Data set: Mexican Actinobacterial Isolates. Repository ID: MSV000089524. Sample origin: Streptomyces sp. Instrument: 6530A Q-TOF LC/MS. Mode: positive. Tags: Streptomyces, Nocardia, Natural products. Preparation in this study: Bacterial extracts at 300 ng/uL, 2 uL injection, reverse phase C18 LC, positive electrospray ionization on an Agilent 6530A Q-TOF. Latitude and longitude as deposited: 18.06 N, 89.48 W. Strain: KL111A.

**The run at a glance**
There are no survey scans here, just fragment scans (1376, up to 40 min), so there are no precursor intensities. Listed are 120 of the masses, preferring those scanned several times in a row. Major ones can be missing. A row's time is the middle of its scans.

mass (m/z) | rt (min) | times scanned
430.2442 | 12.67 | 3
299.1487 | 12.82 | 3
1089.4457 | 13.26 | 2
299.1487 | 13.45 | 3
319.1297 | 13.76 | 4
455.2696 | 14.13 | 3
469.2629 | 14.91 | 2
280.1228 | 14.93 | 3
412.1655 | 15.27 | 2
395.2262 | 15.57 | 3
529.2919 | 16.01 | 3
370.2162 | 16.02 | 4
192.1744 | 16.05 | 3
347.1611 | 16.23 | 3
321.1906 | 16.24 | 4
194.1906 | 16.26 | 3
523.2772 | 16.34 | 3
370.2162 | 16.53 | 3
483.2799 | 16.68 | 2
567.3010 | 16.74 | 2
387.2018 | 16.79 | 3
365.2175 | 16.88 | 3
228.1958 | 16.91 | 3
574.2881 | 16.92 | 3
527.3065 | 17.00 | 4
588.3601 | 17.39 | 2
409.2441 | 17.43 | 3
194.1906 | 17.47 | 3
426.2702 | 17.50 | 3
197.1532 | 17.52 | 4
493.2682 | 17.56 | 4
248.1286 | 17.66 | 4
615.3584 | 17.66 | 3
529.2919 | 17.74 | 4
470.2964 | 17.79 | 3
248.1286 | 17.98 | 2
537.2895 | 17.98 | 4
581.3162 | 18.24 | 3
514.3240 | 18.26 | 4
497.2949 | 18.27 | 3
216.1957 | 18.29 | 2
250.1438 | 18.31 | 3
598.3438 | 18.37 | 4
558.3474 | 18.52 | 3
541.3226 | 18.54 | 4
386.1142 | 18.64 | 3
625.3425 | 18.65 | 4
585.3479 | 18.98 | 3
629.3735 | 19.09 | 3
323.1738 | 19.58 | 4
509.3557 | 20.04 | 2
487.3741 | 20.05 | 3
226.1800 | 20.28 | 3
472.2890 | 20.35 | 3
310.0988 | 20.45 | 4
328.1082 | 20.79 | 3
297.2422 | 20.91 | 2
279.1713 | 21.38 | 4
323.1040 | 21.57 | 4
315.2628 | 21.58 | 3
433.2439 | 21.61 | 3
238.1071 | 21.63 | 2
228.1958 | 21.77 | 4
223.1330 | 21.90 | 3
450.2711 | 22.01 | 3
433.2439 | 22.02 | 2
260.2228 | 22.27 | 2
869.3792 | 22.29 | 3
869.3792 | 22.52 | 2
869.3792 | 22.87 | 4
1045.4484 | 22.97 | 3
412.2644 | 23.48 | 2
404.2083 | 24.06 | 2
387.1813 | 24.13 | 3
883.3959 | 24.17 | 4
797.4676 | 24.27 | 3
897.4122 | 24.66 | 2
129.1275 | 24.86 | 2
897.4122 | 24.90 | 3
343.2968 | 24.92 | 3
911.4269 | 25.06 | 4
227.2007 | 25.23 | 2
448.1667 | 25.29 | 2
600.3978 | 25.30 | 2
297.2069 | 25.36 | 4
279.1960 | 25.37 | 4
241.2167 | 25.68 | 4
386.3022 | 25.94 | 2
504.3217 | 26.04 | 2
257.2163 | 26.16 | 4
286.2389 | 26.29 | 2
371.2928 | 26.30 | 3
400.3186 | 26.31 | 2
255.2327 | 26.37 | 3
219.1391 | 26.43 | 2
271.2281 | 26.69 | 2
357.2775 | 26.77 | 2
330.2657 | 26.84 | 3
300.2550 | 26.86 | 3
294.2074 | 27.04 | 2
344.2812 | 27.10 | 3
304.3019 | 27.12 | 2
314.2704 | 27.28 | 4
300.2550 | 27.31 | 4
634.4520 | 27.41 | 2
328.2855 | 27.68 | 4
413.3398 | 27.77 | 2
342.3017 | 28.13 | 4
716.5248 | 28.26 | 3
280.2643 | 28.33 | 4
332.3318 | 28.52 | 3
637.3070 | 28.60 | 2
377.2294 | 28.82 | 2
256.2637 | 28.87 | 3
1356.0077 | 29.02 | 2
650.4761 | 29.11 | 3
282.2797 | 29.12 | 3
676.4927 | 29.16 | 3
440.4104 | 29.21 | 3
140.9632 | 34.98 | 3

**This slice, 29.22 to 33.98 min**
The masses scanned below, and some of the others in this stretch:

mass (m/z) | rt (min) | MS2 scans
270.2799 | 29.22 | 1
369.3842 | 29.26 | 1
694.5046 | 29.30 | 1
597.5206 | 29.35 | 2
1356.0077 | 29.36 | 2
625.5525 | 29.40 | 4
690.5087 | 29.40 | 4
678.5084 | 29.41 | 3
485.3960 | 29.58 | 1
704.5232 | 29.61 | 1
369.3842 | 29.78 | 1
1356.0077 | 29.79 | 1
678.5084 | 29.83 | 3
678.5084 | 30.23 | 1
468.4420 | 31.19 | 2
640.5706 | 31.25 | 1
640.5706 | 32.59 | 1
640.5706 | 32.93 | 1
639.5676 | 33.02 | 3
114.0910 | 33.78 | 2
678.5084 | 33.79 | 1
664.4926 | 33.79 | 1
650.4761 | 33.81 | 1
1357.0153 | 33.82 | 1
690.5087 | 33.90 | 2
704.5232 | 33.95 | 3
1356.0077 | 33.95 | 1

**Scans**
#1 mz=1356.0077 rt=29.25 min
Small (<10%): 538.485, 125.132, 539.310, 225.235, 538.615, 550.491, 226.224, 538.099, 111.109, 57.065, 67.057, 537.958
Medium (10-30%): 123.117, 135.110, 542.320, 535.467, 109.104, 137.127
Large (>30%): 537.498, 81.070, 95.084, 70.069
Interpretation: Ion formula C72H145N2O16P2+; adduct and structure open. Another ion of the same compound would help confirm this. Some main peaks are unassigned, so the spectrum may be mixed.

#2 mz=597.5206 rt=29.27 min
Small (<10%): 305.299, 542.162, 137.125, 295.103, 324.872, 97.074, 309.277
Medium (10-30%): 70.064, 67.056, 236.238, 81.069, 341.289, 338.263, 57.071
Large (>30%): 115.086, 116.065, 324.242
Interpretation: Ion formula probably C35H69N2O5+.
Chance of each structure for C35H68N2O5 [M+H]+:
- 5-amino-2-(9-undecanoyloxynonadecanoylamino)pentanoic acid, CCCCCCCCCCC(=O)OC(CCCCCCCCCC)CCCCCCCC(=O)NC(CCCN)C(=O)O (0.34)
- 5-amino-2-(9-decanoyloxyicosanoylamino)pentanoic acid, CCCCCCCCCCCC(CCCCCCCC(=O)NC(CCCN)C(=O)O)OC(=O)CCCCCCCCC (0.08)
- 5-amino-2-(9-dodecanoyloxyoctadecanoylamino)pentanoic acid, CCCCCCCCCCCC(=O)OC(CCCCCCCCC)CCCCCCCC(=O)NC(CCCN)C(=O)O (0.04)
- CCCCCCCCCCCCC(=O)OC(CCCCCCCC)CCCCCCCC(=O)NC(CCCN)C(=O)O (0.03)
- none of these (0.51)
Peak assignments:
- 309.277 C20H37O2+
- 236.238 C16H30N+
- 115.086 C5H11N2O+
- 97.074 C5H9N2+
- 81.069 C6H9+
- 70.064 C4H8N+
- 67.056 C5H7+
- 57.071 C4H9+

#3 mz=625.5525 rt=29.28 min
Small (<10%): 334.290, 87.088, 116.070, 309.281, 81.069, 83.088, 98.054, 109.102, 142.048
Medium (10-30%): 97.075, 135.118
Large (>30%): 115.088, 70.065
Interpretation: C37H73N2O5+; most likely C37H72N2O5 as [M+H]+. No structure assigned.
Chance of each structure for C37H72N2O5 [M+H]+:
- Ornithine-containing lipid, CC(C)CCCCCCCCCCCC(=O)OC(CCCCCCCCCCCC(C)C)CC(=O)NC(CCCN)C(=O)O (0.13)
- 5-amino-2-(9-decanoyloxydocosanoylamino)pentanoic acid, CCCCCCCCCCCCCC(CCCCCCCC(=O)NC(CCCN)C(=O)O)OC(=O)CCCCCCCCC (0.03)
- CCCCCCCCCCCCCCCC(=O)OC(CCCCCCCC)CCCCCCC(=O)NC(CCCN)C(=O)O (0.03)
- none of these (0.81)
Peak assignments:
- 334.290 C18H40NO4+
- 309.281 C20H37O2+
- 135.118 C10H15+
- 116.070 C5H10NO2+
- 115.088 C5H11N2O+
- 97.075 C5H9N2+
- 81.069 C6H9+
- 70.065 C4H8N+

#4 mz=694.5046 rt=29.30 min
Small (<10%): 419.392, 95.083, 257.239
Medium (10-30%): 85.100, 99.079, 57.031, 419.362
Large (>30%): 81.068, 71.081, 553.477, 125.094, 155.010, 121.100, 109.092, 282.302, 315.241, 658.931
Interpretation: Ion formula probably C36H73NO9P+.
Peak assignments:
- 553.477 C34H65O5+
- 419.392 C28H51O2+
- 419.362 C24H52O3P+
- 155.010 C3H8O5P+
- 125.094 C8H13O+
- 121.100 C9H13+
- 99.079 C6H11O+
- 85.100 C6H13+
- 81.068 C6H9+

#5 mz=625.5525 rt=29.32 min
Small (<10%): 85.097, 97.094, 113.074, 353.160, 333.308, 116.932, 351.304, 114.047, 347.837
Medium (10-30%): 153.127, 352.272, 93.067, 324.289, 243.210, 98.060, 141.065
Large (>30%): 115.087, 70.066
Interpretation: Ion formula probably C37H73N2O5+.
Chance of each structure for C37H72N2O5 [M+H]+:
- CCCCCCCCCCCCCCCC(=O)OC(CCCCCCCCCCCCC)CC(=O)NC(CCCN)C(=O)O (0.15)
- 5-amino-2-(9-decanoyloxydocosanoylamino)pentanoic acid, CCCCCCCCCCCCCC(CCCCCCCC(=O)NC(CCCN)C(=O)O)OC(=O)CCCCCCCCC (0.06)
- 5-amino-2-(7-docosanoyloxydecanoylamino)pentanoic acid, CCCCCCCCCCCCCCCCCCCCCC(=O)OC(CCC)CCCCCC(=O)NC(CCCN)C(=O)O (0.05)
- 5-amino-2-(9-undecanoyloxyhenicosanoylamino)pentanoic acid, CCCCCCCCCCCCC(CCCCCCCC(=O)NC(CCCN)C(=O)O)OC(=O)CCCCCCCCCC (0.05)
- 5-amino-2-(7-henicosanoyloxyundecanoylamino)pentanoic acid, CCCCCCCCCCCCCCCCCCCCC(=O)OC(CCCC)CCCCCC(=O)NC(CCCN)C(=O)O (0.05)
- none of these (0.64)
Peak assignments:
- 333.308 C18H41N2O3+
- 324.289 C20H38NO2+
- 243.210 C18H27+
- 153.127 C10H17O+
- 141.065 C6H9N2O2+
- 115.087 C5H11N2O+
- 98.060 C5H8NO+
- 93.067 C2H9N2O2+
- 70.066 C4H8N+

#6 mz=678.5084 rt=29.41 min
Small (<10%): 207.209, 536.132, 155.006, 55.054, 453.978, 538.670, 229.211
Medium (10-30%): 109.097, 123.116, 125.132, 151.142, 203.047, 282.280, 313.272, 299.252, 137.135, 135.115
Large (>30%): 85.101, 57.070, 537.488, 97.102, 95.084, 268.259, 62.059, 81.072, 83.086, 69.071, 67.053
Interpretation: [M+H]+ of PE 31:0, C36H72NO8P (rule-based lipid annotation). Sum composition; the individual chains are not resolved.
Peak assignments:
- 537.488 C34H65O4+
- 313.272 C19H37O3+
- 282.280 C18H36NO+
- 207.209 C15H27+
- 135.115 C10H15+
- 125.132 C9H17+
- 123.116 C9H15+
- 97.102 C7H13+
- 95.084 C7H11+
- 85.101 C6H13+
- 83.086 C6H11+
- 69.071 C5H9+
- 67.053 C5H7+
- 62.059 C2H8NO+
- 57.070 C4H9+
- 55.054 C4H7+

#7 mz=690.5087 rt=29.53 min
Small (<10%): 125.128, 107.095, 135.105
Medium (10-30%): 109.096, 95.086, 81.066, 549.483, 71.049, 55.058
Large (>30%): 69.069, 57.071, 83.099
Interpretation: Ion formula C37H73NO8P+; adduct and structure open. Class: Glycerophospholipids.
Peak assignments:
- 549.483 C35H65O4+
- 95.086 C7H11+
- 71.049 C4H7O+
- 69.069 C5H9+
- 57.071 C4H9+

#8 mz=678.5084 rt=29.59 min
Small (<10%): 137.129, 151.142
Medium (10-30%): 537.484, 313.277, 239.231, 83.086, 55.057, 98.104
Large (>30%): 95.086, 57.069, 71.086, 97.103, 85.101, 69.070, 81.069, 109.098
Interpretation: C36H73NO8P+; most likely C36H72NO8P as [M+H]+. No structure assigned.
Peak assignments:
- 537.484 C34H65O4+
- 95.086 C7H11+
- 85.101 C6H13+
- 83.086 C6H11+
- 81.069 C6H9+
- 71.086 C5H11+
- 69.070 C5H9+
- 57.069 C4H9+

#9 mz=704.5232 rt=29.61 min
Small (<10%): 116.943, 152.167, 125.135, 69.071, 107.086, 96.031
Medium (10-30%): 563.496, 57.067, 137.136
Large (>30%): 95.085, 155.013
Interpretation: Ion formula C38H75NO8P+; adduct and structure open. Class: Glycerophospholipids.
Peak assignments:
- 107.086 C8H11+
- 95.085 C7H11+
- 69.071 C5H9+

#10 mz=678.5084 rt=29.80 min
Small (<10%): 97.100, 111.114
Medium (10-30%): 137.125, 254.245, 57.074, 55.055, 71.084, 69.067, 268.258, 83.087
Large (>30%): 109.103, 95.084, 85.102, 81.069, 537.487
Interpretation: PE 31:0, C36H72NO8P, [M+H]+; phosphatidylethanolamine by its class-specific fragments.
Peak assignments:
- 537.487 C34H65O4+
- 254.245 C16H32NO+
- 97.100 C7H13+
- 95.084 C7H11+
- 85.102 C6H13+
- 83.087 C6H11+
- 81.069 C6H9+
- 71.084 C5H11+
- 55.055 C4H7+

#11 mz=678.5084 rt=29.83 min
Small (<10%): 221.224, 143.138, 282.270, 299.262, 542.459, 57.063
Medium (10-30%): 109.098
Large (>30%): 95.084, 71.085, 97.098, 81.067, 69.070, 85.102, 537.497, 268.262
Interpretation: Ion formula C36H73NO8P+; adduct and structure open.
Peak assignments:
- 542.459 C35H60NO3+
- 268.262 C17H34NO+
- 221.224 C16H29+
- 95.084 C7H11+
- 85.102 C6H13+
- 71.085 C5H11+
- 69.070 C5H9+

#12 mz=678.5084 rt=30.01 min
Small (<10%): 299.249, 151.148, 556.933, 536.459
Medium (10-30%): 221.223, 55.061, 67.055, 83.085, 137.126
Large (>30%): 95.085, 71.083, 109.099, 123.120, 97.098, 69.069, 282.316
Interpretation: [M+H]+ of PE 31:0, C36H72NO8P.
Peak assignments:
- 282.316 C19H40N+
- 151.148 C11H19+
- 95.085 C7H11+
- 83.085 C6H11+
- 71.083 C5H11+
- 69.069 C5H9+
- 67.055 C5H7+

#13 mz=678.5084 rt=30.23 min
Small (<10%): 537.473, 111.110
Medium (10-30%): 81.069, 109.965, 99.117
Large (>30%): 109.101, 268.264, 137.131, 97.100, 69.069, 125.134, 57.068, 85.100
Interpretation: C36H73NO8P+; most likely C36H72NO8P as [M+H]+. No structure assigned.
Peak assignments:
- 268.264 C17H34NO+
- 137.131 C10H17+
- 109.101 C8H13+
- 99.117 C7H15+
- 97.100 C7H13+
- 85.100 C6H13+
- 81.069 C6H9+
- 69.069 C5H9+
- 57.068 C4H9+

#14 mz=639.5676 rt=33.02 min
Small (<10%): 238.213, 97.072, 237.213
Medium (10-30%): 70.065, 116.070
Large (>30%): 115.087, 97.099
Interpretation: C38H75N2O5+; most likely C38H74N2O5 as [M+H]+. No structure assigned. Class: Carboxylic acids and derivatives.
Chance of each structure for C38H74N2O5 [M+H]+:
- CCCCCCCCCCCCCCCCC(=O)OC(CCCCCCCCCCCCC)CC(=O)NC(CCCN)C(=O)O (in silico) (0.08)
- CCCCCCCCCCCCCCCCC(=O)OC(CCCCCCCC)CCCCCCC(=O)NC(CCCN)C(=O)O (0.03)
- CC(C)CCCCCCCCCCCCCC(=O)OC(CCCCCCCCCCC(C)C)CC(=O)NC(CCCN)C(=O)O (in silico) (0.03)
- none of these (0.86)
Peak assignments:
- 116.070 C5H10NO2+
- 115.087 C5H11N2O+
- 70.065 C4H8N+

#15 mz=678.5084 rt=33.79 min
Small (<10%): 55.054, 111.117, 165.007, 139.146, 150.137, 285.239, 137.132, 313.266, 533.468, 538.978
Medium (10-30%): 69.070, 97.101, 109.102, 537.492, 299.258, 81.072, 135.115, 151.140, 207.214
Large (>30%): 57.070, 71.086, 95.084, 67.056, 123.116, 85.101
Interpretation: Ion formula C36H73NO8P+; adduct and structure open. Class: Glycerophospholipids.
Peak assignments:
- 537.492 C34H65O4+
- 533.468 C31H66O4P+
- 299.258 C18H35O3+
- 285.239 C17H33O3+
- 139.146 C10H19+
- 137.132 C10H17+
- 135.115 C10H15+
- 123.116 C9H15+
- 111.117 C8H15+
- 109.102 C8H13+
- 97.101 C7H13+
- 95.084 C7H11+
- 85.101 C6H13+
- 71.086 C5H11+
- 69.070 C5H9+
- 67.056 C5H7+
- 57.070 C4H9+
- 55.054 C4H7+

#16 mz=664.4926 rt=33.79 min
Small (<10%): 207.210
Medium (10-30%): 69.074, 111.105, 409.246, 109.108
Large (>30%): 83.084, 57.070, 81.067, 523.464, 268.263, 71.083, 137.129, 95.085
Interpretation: phosphatidylethanolamine; PE 30:0; C35H70NO8P; [M+H]+.
Peak assignments:
- 268.263 C17H34NO+
- 207.210 C15H27+
- 95.085 C7H11+
- 83.084 C6H11+
- 57.070 C4H9+

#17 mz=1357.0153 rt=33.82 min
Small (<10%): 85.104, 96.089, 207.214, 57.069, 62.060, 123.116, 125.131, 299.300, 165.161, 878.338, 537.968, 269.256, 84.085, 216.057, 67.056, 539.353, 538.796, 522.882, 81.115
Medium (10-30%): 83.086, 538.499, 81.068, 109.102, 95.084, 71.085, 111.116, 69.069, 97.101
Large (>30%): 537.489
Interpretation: Low-mass fragments fit 125.131 C9H17+, 111.116 C8H15+, 109.102 C8H13+, 97.101 C7H13+, 83.086 C6H11+, 71.085 C5H11+, 69.069 C5H9+, 62.060 C2H8NO+, 57.069 C4H9+. No confident formula. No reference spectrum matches.

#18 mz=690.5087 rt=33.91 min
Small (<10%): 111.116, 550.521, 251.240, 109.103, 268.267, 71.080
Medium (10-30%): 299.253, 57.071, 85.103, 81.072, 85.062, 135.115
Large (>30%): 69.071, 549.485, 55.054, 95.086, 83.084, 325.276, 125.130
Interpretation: Level 3: PE 32:1 | C37H72NO8P | [M+H]+.
Peak assignments:
- 550.521 C35H68NO3+
- 549.485 C35H65O4+
- 135.115 C10H15+
- 111.116 C8H15+
- 95.086 C7H11+
- 85.103 C6H13+
- 83.084 C6H11+
- 69.071 C5H9+
- 57.071 C4H9+
- 55.054 C4H7+

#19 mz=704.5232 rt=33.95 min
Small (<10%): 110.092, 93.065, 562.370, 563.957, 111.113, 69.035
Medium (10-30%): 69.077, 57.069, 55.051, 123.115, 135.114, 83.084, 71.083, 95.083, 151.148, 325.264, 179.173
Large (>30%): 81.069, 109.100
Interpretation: Ion formula C38H75NO8P+; adduct and structure open. Class: Glycerophospholipids.
Peak assignments:
- 151.148 C11H19+
- 109.100 C8H13+
- 83.084 C6H11+
- 81.069 C6H9+
- 71.083 C5H11+
- 57.069 C4H9+

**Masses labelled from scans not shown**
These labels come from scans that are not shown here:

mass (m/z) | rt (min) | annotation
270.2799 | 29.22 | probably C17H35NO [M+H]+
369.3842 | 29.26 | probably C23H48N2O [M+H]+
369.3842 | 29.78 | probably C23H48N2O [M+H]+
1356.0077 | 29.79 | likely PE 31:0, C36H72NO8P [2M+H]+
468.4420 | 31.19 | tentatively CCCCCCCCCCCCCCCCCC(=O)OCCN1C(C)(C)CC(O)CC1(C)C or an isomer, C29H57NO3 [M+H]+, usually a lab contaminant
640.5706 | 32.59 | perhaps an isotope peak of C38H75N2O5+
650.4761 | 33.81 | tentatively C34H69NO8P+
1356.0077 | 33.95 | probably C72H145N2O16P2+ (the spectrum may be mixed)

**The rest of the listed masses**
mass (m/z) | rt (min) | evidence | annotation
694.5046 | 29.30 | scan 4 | tentatively C36H73NO9P+
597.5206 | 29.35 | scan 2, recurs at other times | tentatively C35H69N2O5+ (perhaps background, or a peak's tail)
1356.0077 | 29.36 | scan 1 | probably C72H145N2O16P2+ (the spectrum may be mixed)
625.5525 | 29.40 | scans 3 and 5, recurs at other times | probably C37H72N2O5 [M+H]+ (perhaps background, or a peak's tail)
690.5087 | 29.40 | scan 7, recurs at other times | C37H73NO8P+ (perhaps background, or a peak's tail)
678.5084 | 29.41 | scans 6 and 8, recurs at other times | PE 31:0, C36H72NO8P [M+H]+ (perhaps background, or a peak's tail)
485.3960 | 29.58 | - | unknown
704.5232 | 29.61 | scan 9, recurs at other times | C38H75NO8P+ (perhaps background, or a peak's tail)
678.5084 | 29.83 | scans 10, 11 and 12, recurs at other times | PE 31:0, C36H72NO8P [M+H]+ (perhaps background, or a peak's tail)
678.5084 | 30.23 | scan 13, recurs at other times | probably C36H72NO8P [M+H]+ (perhaps background, or a peak's tail)
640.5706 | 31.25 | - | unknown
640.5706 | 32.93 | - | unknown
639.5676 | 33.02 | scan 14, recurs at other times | probably C38H74N2O5 [M+H]+ (perhaps background, or a peak's tail)
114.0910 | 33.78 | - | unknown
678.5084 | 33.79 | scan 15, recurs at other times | C36H73NO8P+ (perhaps background, or a peak's tail)
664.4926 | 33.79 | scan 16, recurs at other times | PE 30:0, C35H70NO8P [M+H]+ (perhaps background, or a peak's tail)
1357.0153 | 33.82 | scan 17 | unknown
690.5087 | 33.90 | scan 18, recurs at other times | PE 32:1, C37H72NO8P [M+H]+ (perhaps background, or a peak's tail)
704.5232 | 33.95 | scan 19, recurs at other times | C38H75NO8P+ (perhaps background, or a peak's tail)